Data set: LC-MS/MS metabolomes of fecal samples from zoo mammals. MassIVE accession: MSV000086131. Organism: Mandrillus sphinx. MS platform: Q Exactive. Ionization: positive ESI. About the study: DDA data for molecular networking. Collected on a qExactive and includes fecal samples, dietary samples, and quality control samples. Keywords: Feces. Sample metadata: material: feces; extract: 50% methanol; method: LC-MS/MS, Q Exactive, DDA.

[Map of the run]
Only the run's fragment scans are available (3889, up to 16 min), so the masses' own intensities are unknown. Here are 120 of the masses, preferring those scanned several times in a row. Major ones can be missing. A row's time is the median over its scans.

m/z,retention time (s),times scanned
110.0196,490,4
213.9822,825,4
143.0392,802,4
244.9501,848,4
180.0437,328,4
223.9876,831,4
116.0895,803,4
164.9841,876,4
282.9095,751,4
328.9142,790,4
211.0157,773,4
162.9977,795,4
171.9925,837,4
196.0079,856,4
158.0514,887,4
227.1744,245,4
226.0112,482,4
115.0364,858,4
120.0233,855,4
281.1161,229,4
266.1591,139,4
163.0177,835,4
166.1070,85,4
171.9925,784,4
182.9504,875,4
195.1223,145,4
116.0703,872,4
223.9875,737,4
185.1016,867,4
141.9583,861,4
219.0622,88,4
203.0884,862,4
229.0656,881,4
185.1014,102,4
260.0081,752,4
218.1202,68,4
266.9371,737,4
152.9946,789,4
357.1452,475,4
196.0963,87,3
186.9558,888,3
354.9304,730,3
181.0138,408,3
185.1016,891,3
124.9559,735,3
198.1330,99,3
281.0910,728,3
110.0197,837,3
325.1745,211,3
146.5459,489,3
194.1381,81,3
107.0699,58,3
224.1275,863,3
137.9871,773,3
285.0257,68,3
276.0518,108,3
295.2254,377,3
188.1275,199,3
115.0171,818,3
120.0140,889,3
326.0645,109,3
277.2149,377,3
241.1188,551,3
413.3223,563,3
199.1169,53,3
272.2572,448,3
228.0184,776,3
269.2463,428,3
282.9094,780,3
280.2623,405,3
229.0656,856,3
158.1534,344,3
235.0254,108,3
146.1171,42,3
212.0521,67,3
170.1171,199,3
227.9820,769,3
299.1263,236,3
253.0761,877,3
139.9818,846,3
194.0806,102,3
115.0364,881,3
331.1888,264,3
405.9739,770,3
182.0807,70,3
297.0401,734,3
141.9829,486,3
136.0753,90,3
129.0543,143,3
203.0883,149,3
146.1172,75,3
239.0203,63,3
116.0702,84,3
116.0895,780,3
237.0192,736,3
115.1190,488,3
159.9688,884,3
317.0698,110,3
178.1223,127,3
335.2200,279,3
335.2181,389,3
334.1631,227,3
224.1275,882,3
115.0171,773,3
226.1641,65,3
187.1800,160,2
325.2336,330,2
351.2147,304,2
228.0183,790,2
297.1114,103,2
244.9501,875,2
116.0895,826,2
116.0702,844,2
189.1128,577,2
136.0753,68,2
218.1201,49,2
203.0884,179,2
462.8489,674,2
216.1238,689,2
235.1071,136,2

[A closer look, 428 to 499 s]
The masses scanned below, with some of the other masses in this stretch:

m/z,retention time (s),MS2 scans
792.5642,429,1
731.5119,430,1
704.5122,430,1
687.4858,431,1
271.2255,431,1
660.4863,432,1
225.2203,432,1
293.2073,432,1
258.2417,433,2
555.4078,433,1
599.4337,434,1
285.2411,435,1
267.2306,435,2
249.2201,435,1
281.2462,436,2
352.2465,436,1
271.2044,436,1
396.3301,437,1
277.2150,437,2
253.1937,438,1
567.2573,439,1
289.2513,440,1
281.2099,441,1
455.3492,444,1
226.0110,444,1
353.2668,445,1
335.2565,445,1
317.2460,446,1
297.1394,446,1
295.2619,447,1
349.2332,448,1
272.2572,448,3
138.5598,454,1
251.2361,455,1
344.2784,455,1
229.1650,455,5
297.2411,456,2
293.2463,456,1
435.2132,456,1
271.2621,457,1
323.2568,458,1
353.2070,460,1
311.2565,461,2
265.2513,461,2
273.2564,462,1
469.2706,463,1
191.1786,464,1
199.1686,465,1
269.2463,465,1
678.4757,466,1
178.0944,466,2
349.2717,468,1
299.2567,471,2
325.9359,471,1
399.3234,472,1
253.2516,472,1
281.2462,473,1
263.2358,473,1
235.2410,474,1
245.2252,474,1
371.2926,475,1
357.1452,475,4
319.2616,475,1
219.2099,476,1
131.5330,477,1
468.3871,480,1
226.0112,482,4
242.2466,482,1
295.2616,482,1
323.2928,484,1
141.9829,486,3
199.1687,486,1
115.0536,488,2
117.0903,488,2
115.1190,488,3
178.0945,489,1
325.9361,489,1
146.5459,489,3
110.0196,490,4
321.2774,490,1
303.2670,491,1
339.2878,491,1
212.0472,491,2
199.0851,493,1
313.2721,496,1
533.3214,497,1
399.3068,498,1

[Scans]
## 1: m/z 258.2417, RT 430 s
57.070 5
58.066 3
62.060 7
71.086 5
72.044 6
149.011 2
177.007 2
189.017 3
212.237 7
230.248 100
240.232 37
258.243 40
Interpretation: Likely formula C15H31NO2 ([M+H]+, ion C15H32NO2+). (p = 0.93). Likely class: Carboxylic acids and derivatives.
Annotated peaks: 57.070 C4H9+ | 62.060 C2H8NO+ | 71.086 C5H11+ | 72.044 C3H6NO+ | 212.237 C14H30N+ (loss of CH2O2) | 230.248 C14H32NO+ (loss of CO) | 240.232 C15H30NO+ (loss of H2O) | 258.243 precursor
Ranked candidates for C15H31NO2 [M+H]+: CCCCCCCCCCCCN(C=O)CCO (in silico): 0.20 | none of these: 0.80

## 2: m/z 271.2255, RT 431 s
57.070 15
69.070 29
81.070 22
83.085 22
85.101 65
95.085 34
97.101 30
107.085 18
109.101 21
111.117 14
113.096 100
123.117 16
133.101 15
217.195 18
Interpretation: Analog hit: 9,10-Dihydroxystearic acid | CCCCCCCCC(O)C(O)CCCCCCCC(=O)O | [M+H-H2O]+ | delta -28.0313 | -C2H4. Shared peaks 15, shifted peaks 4. That gives C16H31O3+. Treat the relationship as a lead only.
Annotated peaks: 57.070 C4H9+ | 69.070 C5H9+ | 81.070 C6H9+ | 83.085 C6H11+ | 85.101 C6H13+ | 95.085 C7H11+ | 97.101 C7H13+ | 109.101 C8H13+ | 111.117 C8H15+ | 113.096 C7H13O+ | 123.117 C9H15+ | 133.101 C10H13+ | 217.195 C16H25+ (loss of 3 H2O)

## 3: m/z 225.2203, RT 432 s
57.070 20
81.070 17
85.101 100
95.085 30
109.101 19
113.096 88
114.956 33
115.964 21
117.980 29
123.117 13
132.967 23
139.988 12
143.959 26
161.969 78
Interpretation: Likely formula C15H28O ([M+H]+, ion C15H29O+). A better scan would help confirm this. (p = 0.72).
Annotated peaks: 57.070 C4H9+ | 81.070 C6H9+ | 85.101 C6H13+ | 95.085 C7H11+ | 109.101 C8H13+ | 113.096 C7H13O+ | 123.117 C9H15+

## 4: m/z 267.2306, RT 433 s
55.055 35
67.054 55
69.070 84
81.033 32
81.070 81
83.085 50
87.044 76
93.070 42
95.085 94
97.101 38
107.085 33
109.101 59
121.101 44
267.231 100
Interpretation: Ion formula C17H31O2+; adduct and structure open. (p = 1.00).
Annotated peaks: 55.055 C4H7+ | 67.054 C5H7+ | 69.070 C5H9+ | 81.033 C5H5O+ | 81.070 C6H9+ | 83.085 C6H11+ | 87.044 C4H7O2+ | 93.070 C7H9+ | 95.085 C7H11+ | 97.101 C7H13+ | 107.085 C8H11+ | 109.101 C8H13+ | 121.101 C9H13+ | 267.231 precursor

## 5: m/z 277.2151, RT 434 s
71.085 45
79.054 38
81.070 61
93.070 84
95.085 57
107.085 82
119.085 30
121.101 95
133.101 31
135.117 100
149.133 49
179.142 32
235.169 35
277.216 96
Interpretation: Ion formula C18H29O2+; adduct and structure open. (p = 1.00).
Annotated peaks: 71.085 C5H11+ | 79.054 C6H7+ | 81.070 C6H9+ | 93.070 C7H9+ | 95.085 C7H11+ | 107.085 C8H11+ | 119.085 C9H11+ | 121.101 C9H13+ | 133.101 C10H13+ | 135.117 C10H15+ | 149.133 C11H17+ | 179.142 C12H19O+ (loss of C6H10O) | 235.169 C15H23O2+ (loss of C3H6) | 277.216 precursor

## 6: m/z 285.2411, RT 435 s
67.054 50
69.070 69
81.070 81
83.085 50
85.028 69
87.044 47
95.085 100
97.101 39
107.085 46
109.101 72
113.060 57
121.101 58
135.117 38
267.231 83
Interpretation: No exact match. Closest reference: FA 18:2;O ([M+H]+ 297.2424), shifted by -12.0000 (-C). 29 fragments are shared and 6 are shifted. Formula C17H32O3, [M+H]+. The scaffold is a hypothesis.
Annotated peaks: 67.054 C5H7+ | 69.070 C5H9+ | 81.070 C6H9+ | 83.085 C6H11+ | 95.085 C7H11+ | 97.101 C7H13+ | 107.085 C8H11+ | 109.101 C8H13+ | 121.101 C9H13+ | 135.117 C10H15+ | 267.231 C17H31O2+ (loss of H2O)

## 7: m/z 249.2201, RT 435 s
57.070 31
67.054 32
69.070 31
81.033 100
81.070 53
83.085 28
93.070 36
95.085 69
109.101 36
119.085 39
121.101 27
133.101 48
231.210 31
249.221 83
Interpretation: Comes out with scan 6, and the two masses fit one molecule, C17H32O3, as [M+H]+ there and [M+H-2H2O]+ here. That would make the ion C17H29O+.
Annotated peaks: 57.070 C4H9+ | 67.054 C5H7+ | 69.070 C5H9+ | 81.033 C5H5O+ | 81.070 C6H9+ | 83.085 C6H11+ | 93.070 C7H9+ | 95.085 C7H11+ | 109.101 C8H13+ | 119.085 C9H11+ | 121.101 C9H13+ | 133.101 C10H13+ | 231.210 C17H27+ (loss of H2O) | 249.221 precursor

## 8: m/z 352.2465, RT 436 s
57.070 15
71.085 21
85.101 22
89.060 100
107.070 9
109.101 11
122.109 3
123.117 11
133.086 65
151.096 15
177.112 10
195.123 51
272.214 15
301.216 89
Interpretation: Likely formula C20H30O4 ([M+NH4]+, ion C20H34NO4+). (p = 0.77).
Annotated peaks: 57.070 C4H9+ | 71.085 C5H11+ | 85.101 C6H13+ | 107.070 C4H11O3+ | 109.101 C8H13+ | 123.117 C9H15+ | 151.096 C6H15O4+ | 272.214 C19H28O+•

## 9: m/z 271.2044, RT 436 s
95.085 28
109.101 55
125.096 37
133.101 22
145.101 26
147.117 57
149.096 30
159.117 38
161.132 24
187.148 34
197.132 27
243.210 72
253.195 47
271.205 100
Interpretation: Ion formula C19H27O+; adduct and structure open. (p = 1.00).
Annotated peaks: 95.085 C7H11+ | 109.101 C8H13+ | 125.096 C8H13O+ | 133.101 C10H13+ | 145.101 C11H13+ | 147.117 C11H15+ | 149.096 C10H13O+ | 159.117 C12H15+ | 161.132 C12H17+ | 187.148 C14H19+ (loss of C5H8O) | 197.132 C15H17+ (loss of C4H10O) | 243.210 C18H27+ (loss of CO) | 253.195 C19H25+ (loss of H2O) | 271.205 precursor

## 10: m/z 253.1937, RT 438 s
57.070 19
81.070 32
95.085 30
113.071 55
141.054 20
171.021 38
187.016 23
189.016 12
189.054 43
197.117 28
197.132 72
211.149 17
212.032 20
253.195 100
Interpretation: Ion formula C19H25+; adduct and structure open. This ion alone may not settle the call.

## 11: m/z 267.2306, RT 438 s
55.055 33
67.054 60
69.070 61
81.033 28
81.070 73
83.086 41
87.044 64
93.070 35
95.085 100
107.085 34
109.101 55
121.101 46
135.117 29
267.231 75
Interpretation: Comes out with scan 6, and together they fit one molecule, C17H32O3, as [M+H]+ there and [M+H-H2O]+ here. The ion is then C17H31O2+.
Annotated peaks: 55.055 C4H7+ | 67.054 C5H7+ | 69.070 C5H9+ | 81.033 C5H5O+ | 81.070 C6H9+ | 83.086 C6H11+ | 87.044 C4H7O2+ | 93.070 C7H9+ | 95.085 C7H11+ | 107.085 C8H11+ | 109.101 C8H13+ | 121.101 C9H13+ | 135.117 C10H15+ | 267.231 precursor

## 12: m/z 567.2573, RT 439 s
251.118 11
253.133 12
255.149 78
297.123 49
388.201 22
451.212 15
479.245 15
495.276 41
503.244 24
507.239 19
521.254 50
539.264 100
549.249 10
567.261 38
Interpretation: Likely formula C33H34N4O5 ([M+H]+, ion C33H35N4O5+). (p = 0.96).
Annotated peaks: 251.118 C16H15N2O+ | 253.133 C16H17N2O+ | 255.149 C16H19N2O+ | 297.123 C17H17N2O3+ | 388.201 C24H26N3O2+ | 451.212 C28H27N4O2+ | 495.276 C31H35N4O2+ (loss of C2O3) | 503.244 C32H31N4O2+ (loss of CH2O2 + H2O) | 507.239 C31H31N4O3+ (loss of C2H4O2) | 521.254 C32H33N4O3+ (loss of CH2O2) | 539.264 C32H35N4O4+ (loss of CO) | 549.249 C33H33N4O4+ (loss of H2O) | 567.261 precursor

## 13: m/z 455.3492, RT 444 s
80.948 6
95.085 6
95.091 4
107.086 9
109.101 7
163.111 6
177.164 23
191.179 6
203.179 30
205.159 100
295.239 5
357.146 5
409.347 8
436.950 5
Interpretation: Ion formula C30H47O3+; adduct and structure open. (p = 0.97). Likely class: Prenol lipids.
Annotated peaks: 95.085 C7H11+ | 107.086 C8H11+ | 109.101 C8H13+ | 163.111 C11H15O+ | 177.164 C13H21+ | 191.179 C14H23+ | 203.179 C15H23+ | 205.159 C14H21O+ | 409.347 C29H45O+ (loss of CH2O2)

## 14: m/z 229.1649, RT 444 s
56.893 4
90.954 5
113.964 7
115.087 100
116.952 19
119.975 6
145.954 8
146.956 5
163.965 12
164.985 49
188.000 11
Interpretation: Ion formula C10H21N4O2+; adduct and structure open. (p = 0.99).
Annotated peaks: 115.087 C5H11N2O+

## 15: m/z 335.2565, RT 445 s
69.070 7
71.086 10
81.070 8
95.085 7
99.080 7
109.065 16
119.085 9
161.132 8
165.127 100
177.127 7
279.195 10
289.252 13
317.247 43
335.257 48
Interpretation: Ion formula C21H35O3+; adduct and structure open. (p = 0.99).
Annotated peaks: 69.070 C5H9+ | 71.086 C5H11+ | 81.070 C6H9+ | 95.085 C7H11+ | 99.080 C6H11O+ | 109.065 C7H9O+ | 119.085 C9H11+ | 161.132 C12H17+ | 165.127 C11H17O+ | 177.127 C12H17O+ | 279.195 C17H27O3+ (loss of C4H8) | 289.252 C20H33O+ (loss of CH2O2) | 317.247 C21H33O2+ (loss of H2O) | 335.257 precursor

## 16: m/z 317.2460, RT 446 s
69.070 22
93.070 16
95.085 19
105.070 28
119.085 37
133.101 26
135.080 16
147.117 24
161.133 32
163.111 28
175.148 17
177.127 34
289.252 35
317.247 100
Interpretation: Ion formula C21H33O2+; adduct and structure open. (p = 0.99).
Annotated peaks: 69.070 C5H9+ | 93.070 C7H9+ | 95.085 C7H11+ | 105.070 C8H9+ | 119.085 C9H11+ | 133.101 C10H13+ | 135.080 C9H11O+ | 147.117 C11H15+ | 161.133 C12H17+ | 163.111 C11H15O+ | 175.148 C13H19+ | 177.127 C12H17O+ | 289.252 C20H33O+ (loss of CO) | 317.247 precursor

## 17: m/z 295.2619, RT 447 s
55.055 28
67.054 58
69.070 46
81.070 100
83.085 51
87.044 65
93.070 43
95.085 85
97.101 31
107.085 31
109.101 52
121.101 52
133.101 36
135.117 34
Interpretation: Ion formula C19H35O2+; adduct and structure open. (p = 0.99).
Annotated peaks: 55.055 C4H7+ | 67.054 C5H7+ | 69.070 C5H9+ | 81.070 C6H9+ | 83.085 C6H11+ | 87.044 C4H7O2+ | 93.070 C7H9+ | 95.085 C7H11+ | 97.101 C7H13+ | 107.085 C8H11+ | 109.101 C8H13+ | 121.101 C9H13+ | 133.101 C10H13+ | 135.117 C10H15+

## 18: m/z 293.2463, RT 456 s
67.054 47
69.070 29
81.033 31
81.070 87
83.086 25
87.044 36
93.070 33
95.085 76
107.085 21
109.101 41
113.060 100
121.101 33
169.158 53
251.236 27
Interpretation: Ion formula C19H33O2+; adduct and structure open. (p = 1.00).
Annotated peaks: 67.054 C5H7+ | 69.070 C5H9+ | 81.033 C5H5O+ | 81.070 C6H9+ | 83.086 C6H11+ | 87.044 C4H7O2+ | 93.070 C7H9+ | 95.085 C7H11+ | 107.085 C8H11+ | 109.101 C8H13+ | 113.060 C6H9O2+ | 121.101 C9H13+ | 169.158 C11H21O+ | 251.236 C17H31O+ (loss of C2H2O)
Ranked candidates for C19H32O2 [M+H]+: 1-hydroxynonadeca-2,5,10-trien-4-one, CCCCCCCCC=CCCCC=CC(=O)C=CCO: 0.08 | none of these: 0.92

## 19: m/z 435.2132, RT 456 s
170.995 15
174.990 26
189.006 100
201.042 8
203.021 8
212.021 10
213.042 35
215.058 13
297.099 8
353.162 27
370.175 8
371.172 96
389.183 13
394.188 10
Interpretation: Probably not a sample metabolite as such: calcium adduct ion, CaC18H37NO8+. (p = 0.62)

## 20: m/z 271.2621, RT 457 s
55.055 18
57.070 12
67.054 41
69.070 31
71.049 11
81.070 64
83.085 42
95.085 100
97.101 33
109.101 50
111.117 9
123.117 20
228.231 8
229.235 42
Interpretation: Likely formula C17H34O2 ([M+H]+, ion C17H35O2+). (p = 0.81).
Annotated peaks: 55.055 C4H7+ | 57.070 C4H9+ | 67.054 C5H7+ | 69.070 C5H9+ | 71.049 C4H7O+ | 81.070 C6H9+ | 83.085 C6H11+ | 95.085 C7H11+ | 97.101 C7H13+ | 109.101 C8H13+ | 111.117 C8H15+ | 123.117 C9H15+

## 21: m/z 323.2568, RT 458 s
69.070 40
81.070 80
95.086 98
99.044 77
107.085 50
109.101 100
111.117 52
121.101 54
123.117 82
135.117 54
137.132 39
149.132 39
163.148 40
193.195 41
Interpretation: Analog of FA 20:4; mass difference +18.0106, +H2O. (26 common, 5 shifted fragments) Ion formula C20H35O3+. Treat the relationship as a lead only.
Annotated peaks: 81.070 C6H9+ | 95.086 C7H11+ | 99.044 C5H7O2+ | 107.085 C8H11+ | 109.101 C8H13+ | 111.117 C8H15+ | 121.101 C9H13+ | 123.117 C9H15+ | 135.117 C10H15+ | 137.132 C10H17+ | 149.132 C11H17+ | 163.148 C12H19+

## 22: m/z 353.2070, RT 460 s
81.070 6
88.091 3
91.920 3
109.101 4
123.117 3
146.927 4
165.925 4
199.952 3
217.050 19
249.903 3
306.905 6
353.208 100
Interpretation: Fragments with one fitting formula: 123.117 C9H15+, 109.101 C8H13+, 81.070 C6H9+. Formula: undetermined. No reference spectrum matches.

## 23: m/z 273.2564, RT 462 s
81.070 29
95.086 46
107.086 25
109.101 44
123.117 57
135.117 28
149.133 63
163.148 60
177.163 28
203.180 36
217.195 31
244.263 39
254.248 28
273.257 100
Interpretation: Ion formula C20H33+; adduct and structure open. (p = 1.00).
Annotated peaks: 81.070 C6H9+ | 95.086 C7H11+ | 107.086 C8H11+ | 109.101 C8H13+ | 123.117 C9H15+ | 135.117 C10H15+ | 149.133 C11H17+ | 163.148 C12H19+ | 177.163 C13H21+ (loss of C7H12) | 203.180 C15H23+ (loss of C5H10) | 217.195 C16H25+ (loss of C4H8) | 273.257 precursor

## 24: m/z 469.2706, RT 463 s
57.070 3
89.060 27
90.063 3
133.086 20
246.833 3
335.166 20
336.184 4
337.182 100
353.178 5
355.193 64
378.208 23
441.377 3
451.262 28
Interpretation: Level 4: C24H40N2O5S | [M+H]+.
Annotated peaks: 335.166 C19H27O3S+ | 336.184 C15H30NO5S+ | 337.182 C19H29O3S+ | 353.178 C19H29O4S+ | 355.193 C19H31O4S+ | 378.208 C21H32NO3S+ (loss of C3H9NO2) | 451.262 C24H39N2O4S+ (loss of H2O)

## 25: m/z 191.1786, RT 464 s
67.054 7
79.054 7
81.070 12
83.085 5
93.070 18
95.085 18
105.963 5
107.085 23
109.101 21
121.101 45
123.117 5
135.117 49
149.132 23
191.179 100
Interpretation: Ion formula C14H23+; adduct and structure open. (p = 1.00).
Annotated peaks: 67.054 C5H7+ | 79.054 C6H7+ | 81.070 C6H9+ | 83.085 C6H11+ | 93.070 C7H9+ (loss of C7H14) | 95.085 C7H11+ (loss of C7H12) | 107.085 C8H11+ (loss of C6H12) | 109.101 C8H13+ (loss of C6H10) | 121.101 C9H13+ (loss of C5H10) | 123.117 C9H15+ (loss of C5H8) | 135.117 C10H15+ (loss of C4H8) | 149.132 C11H17+ (loss of C3H6) | 191.179 precursor

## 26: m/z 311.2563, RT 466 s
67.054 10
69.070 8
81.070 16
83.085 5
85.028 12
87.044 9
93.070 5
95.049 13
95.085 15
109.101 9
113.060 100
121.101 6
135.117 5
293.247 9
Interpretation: Ion formula C19H35O3+; adduct and structure open. (p = 1.00).
Annotated peaks: 67.054 C5H7+ | 69.070 C5H9+ | 81.070 C6H9+ | 83.085 C6H11+ | 85.028 C4H5O2+ | 87.044 C4H7O2+ | 93.070 C7H9+ | 95.049 C6H7O+ | 95.085 C7H11+ | 109.101 C8H13+ | 113.060 C6H9O2+ | 121.101 C9H13+ | 135.117 C10H15+ | 293.247 C19H33O2+ (loss of H2O)

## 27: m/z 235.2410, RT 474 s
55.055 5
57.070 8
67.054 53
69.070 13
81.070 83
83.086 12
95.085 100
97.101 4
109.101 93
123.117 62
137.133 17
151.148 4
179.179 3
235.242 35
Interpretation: Ion formula C17H31+; adduct and structure open. (p = 1.00).
Annotated peaks: 55.055 C4H7+ | 57.070 C4H9+ | 67.054 C5H7+ | 69.070 C5H9+ | 81.070 C6H9+ | 83.086 C6H11+ | 95.085 C7H11+ | 97.101 C7H13+ | 109.101 C8H13+ | 123.117 C9H15+ | 137.133 C10H17+ (loss of C7H14) | 235.242 precursor
Ranked candidates: heptadeca-8,10-dien-7-ol, CCCCCCC=CC=CC(O)CCCCCC as [M+H-H2O]+: 0.14 | heptadeca-9,11-dien-8-ol, CCCCCC=CC=CC(O)CCCCCCC as [M+H-H2O]+: 0.14 | heptadeca-7,9-dien-6-ol, CCCCCCCC=CC=CC(O)CCCCC as [M+H-H2O]+: 0.13 | 3Z,6Z,9Z-Heptadecatriene, CCC=CCC=CCC=CCCCCCCC as [M+H]+: 0.08 | none of these: 0.51

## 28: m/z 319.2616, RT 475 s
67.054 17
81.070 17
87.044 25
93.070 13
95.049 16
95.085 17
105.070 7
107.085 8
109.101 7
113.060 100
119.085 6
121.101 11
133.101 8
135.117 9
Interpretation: Ion formula C21H35O2+; adduct and structure open. (p = 1.00).
Annotated peaks: 67.054 C5H7+ | 81.070 C6H9+ | 87.044 C4H7O2+ | 93.070 C7H9+ | 95.049 C6H7O+ | 95.085 C7H11+ | 105.070 C8H9+ | 107.085 C8H11+ | 109.101 C8H13+ | 113.060 C6H9O2+ | 119.085 C9H11+ | 121.101 C9H13+ | 133.101 C10H13+ | 135.117 C10H15+

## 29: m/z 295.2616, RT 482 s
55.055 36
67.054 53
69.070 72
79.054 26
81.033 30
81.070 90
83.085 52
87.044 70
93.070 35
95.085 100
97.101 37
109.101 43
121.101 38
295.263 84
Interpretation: Ion formula C19H35O2+; adduct and structure open. (p = 0.99).
Annotated peaks: 55.055 C4H7+ | 67.054 C5H7+ | 69.070 C5H9+ | 79.054 C6H7+ | 81.033 C5H5O+ | 81.070 C6H9+ | 83.085 C6H11+ | 87.044 C4H7O2+ | 93.070 C7H9+ | 95.085 C7H11+ | 97.101 C7H13+ | 109.101 C8H13+ | 121.101 C9H13+ | 295.263 precursor

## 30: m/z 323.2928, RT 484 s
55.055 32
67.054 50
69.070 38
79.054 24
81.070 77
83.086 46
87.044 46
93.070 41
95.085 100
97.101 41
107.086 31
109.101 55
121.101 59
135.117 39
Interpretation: Ion formula C21H39O2+; adduct and structure open. (p = 1.00).
Annotated peaks: 55.055 C4H7+ | 67.054 C5H7+ | 69.070 C5H9+ | 79.054 C6H7+ | 81.070 C6H9+ | 83.086 C6H11+ | 87.044 C4H7O2+ | 93.070 C7H9+ | 95.085 C7H11+ | 97.101 C7H13+ | 107.086 C8H11+ | 109.101 C8H13+ | 121.101 C9H13+ | 135.117 C10H15+

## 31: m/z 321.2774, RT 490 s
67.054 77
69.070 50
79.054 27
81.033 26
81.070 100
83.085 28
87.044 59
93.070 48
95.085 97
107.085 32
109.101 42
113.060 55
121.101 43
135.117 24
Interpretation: Ion formula C21H37O2+; adduct and structure open. (p = 1.00).
Annotated peaks: 67.054 C5H7+ | 69.070 C5H9+ | 79.054 C6H7+ | 81.033 C5H5O+ | 81.070 C6H9+ | 83.085 C6H11+ | 87.044 C4H7O2+ | 93.070 C7H9+ | 95.085 C7H11+ | 107.085 C8H11+ | 109.101 C8H13+ | 113.060 C6H9O2+ | 121.101 C9H13+ | 135.117 C10H15+

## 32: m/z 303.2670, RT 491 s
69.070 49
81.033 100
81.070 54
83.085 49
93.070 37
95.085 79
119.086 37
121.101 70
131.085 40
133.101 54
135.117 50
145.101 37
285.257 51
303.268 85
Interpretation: Ion formula C21H35O+; adduct and structure open. (p = 1.00).
Annotated peaks: 69.070 C5H9+ | 81.033 C5H5O+ | 81.070 C6H9+ | 83.085 C6H11+ | 93.070 C7H9+ | 95.085 C7H11+ | 119.086 C9H11+ | 121.101 C9H13+ | 131.085 C10H11+ | 133.101 C10H13+ | 135.117 C10H15+ | 145.101 C11H13+ | 285.257 C21H33+ (loss of H2O) | 303.268 precursor
Ranked candidates for C21H34O [M+H]+: 2-[(8Z,11Z)-heptadeca-8,11-dienyl]furan, CCCCCC=CCC=CCCCCCCCc1ccco1: 0.11 | none of these: 0.89

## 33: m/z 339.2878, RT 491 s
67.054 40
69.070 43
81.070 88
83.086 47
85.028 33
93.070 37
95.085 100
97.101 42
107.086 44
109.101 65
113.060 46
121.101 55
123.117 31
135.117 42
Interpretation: Ion formula C21H39O3+; adduct and structure open. (p = 1.00).
Annotated peaks: 67.054 C5H7+ | 69.070 C5H9+ | 81.070 C6H9+ | 83.086 C6H11+ | 85.028 C4H5O2+ | 93.070 C7H9+ | 95.085 C7H11+ | 97.101 C7H13+ | 107.086 C8H11+ | 109.101 C8H13+ | 113.060 C6H9O2+ | 121.101 C9H13+ | 123.117 C9H15+ | 135.117 C10H15+

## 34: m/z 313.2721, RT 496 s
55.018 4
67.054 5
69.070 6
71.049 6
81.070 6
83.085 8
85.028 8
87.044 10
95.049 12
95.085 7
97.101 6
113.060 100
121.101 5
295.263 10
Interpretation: Ion formula C19H37O3+; adduct and structure open. (p = 0.99).
Annotated peaks: 55.018 C3H3O+ | 67.054 C5H7+ | 69.070 C5H9+ | 71.049 C4H7O+ | 81.070 C6H9+ | 83.085 C6H11+ | 85.028 C4H5O2+ | 87.044 C4H7O2+ | 95.049 C6H7O+ | 95.085 C7H11+ | 97.101 C7H13+ | 113.060 C6H9O2+ | 121.101 C9H13+ | 295.263 C19H35O2+ (loss of H2O)

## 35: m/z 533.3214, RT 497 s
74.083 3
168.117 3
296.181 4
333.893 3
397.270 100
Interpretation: Ion formula probably C32H46NaO5+. This ion alone may not settle the call. (p = 0.78).
Annotated peaks: 397.270 C24H38NaO3+

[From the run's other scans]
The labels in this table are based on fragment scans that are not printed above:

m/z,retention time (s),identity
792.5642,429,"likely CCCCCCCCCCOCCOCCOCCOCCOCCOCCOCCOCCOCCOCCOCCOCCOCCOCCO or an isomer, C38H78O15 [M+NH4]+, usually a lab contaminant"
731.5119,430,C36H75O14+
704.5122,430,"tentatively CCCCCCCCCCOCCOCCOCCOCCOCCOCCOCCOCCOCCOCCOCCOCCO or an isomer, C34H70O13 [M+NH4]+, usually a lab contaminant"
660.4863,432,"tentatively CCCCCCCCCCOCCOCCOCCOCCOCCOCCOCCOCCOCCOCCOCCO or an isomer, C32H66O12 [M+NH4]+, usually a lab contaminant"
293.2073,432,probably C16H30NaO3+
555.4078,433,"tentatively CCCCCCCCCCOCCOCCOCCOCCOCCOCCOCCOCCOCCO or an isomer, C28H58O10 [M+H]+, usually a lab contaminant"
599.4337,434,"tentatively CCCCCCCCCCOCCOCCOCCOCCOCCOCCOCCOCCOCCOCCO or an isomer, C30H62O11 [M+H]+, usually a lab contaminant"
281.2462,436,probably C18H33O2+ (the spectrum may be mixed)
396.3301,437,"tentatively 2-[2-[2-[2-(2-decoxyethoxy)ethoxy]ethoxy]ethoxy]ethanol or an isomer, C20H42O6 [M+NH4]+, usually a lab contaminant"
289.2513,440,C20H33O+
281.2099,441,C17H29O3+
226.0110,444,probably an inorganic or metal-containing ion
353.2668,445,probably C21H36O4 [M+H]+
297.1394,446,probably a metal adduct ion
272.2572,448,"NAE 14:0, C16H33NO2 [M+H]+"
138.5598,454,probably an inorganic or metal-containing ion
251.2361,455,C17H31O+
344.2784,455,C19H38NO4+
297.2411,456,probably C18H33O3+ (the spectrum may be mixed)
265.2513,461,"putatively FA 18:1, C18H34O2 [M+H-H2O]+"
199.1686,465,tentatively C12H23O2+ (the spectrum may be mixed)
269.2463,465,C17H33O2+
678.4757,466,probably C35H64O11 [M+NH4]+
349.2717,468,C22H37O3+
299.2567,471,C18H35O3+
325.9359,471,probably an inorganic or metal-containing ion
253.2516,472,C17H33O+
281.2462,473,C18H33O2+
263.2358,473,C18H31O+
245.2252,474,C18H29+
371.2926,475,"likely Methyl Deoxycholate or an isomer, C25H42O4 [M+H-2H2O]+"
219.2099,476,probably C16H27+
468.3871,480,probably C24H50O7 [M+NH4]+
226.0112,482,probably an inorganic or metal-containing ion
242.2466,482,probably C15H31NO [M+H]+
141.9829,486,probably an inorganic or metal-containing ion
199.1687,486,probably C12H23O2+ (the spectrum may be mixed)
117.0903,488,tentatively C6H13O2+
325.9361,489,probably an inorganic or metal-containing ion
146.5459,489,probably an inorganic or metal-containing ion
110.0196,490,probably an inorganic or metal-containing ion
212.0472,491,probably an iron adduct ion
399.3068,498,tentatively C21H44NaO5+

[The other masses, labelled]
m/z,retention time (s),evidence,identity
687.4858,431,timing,"probably [M+H]+ of the molecule that gives 704.5122 (C34H70O13), usually a lab contaminant"
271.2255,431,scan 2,C16H31O3+
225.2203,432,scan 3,probably C15H28O [M+H]+
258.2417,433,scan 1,probably C15H31NO2 [M+H]+
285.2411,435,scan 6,probably C17H32O3 [M+H]+
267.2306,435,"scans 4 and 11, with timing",probably [M+H-H2O]+ of the molecule that gives 285.2411 (C17H32O3)
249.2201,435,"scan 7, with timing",probably [M+H-2H2O]+ of the molecule that gives 285.2411 (C17H32O3)
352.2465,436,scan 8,probably C20H30O4 [M+NH4]+
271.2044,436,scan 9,C19H27O+
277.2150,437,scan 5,C18H29O2+
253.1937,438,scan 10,probably C19H25+
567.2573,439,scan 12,probably C33H34N4O5 [M+H]+
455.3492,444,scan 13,C30H47O3+
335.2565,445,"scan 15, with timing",probably [M+H-H2O]+ of the molecule that gives 353.2668 (C21H36O4)
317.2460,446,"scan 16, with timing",probably [M+H-2H2O]+ of the molecule that gives 353.2668 (C21H36O4)
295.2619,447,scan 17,C19H35O2+
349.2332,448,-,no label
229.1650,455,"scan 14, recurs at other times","C10H21N4O2+ (perhaps background, or a peak's tail)"
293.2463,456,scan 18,C19H33O2+
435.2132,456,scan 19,probably a calcium adduct ion
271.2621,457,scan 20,probably C17H34O2 [M+H]+
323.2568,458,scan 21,C20H35O3+
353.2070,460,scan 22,no label
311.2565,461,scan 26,C19H35O3+
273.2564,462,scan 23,C20H33+
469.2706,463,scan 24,probably C24H40N2O5S [M+H]+
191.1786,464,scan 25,C14H23+
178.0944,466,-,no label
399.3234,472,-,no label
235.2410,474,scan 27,C17H31+
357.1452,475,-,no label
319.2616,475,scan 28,C21H35O2+
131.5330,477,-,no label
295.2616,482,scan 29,C19H35O2+
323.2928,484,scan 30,C21H39O2+
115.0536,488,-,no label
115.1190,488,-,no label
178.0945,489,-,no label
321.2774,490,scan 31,C21H37O2+
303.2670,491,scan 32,C21H35O+
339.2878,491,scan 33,C21H39O3+
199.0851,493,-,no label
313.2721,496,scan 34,C19H37O3+
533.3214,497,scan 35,tentatively C32H46NaO5+

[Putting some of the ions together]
- At 430 s, 2 masses probably come from one molecule, tentatively CCCCCCCCCCOCCOCCOCCOCCOCCOCCOCCOCCOCCOCCOCCOCCO or an isomer (C34H70O13), usually a lab contaminant: 704.5122 [M+NH4]+ and 687.4858 [M+H]+.
- At 435 s, 3 masses probably come from one molecule, C17H32O3: 285.2411 [M+H]+, 267.2306 [M+H-H2O]+ and 249.2201 [M+H-2H2O]+.
- At 445 s, 3 masses probably come from one molecule, C21H36O4: 353.2668 [M+H]+, 335.2565 [M+H-H2O]+ and 317.2460 [M+H-2H2O]+.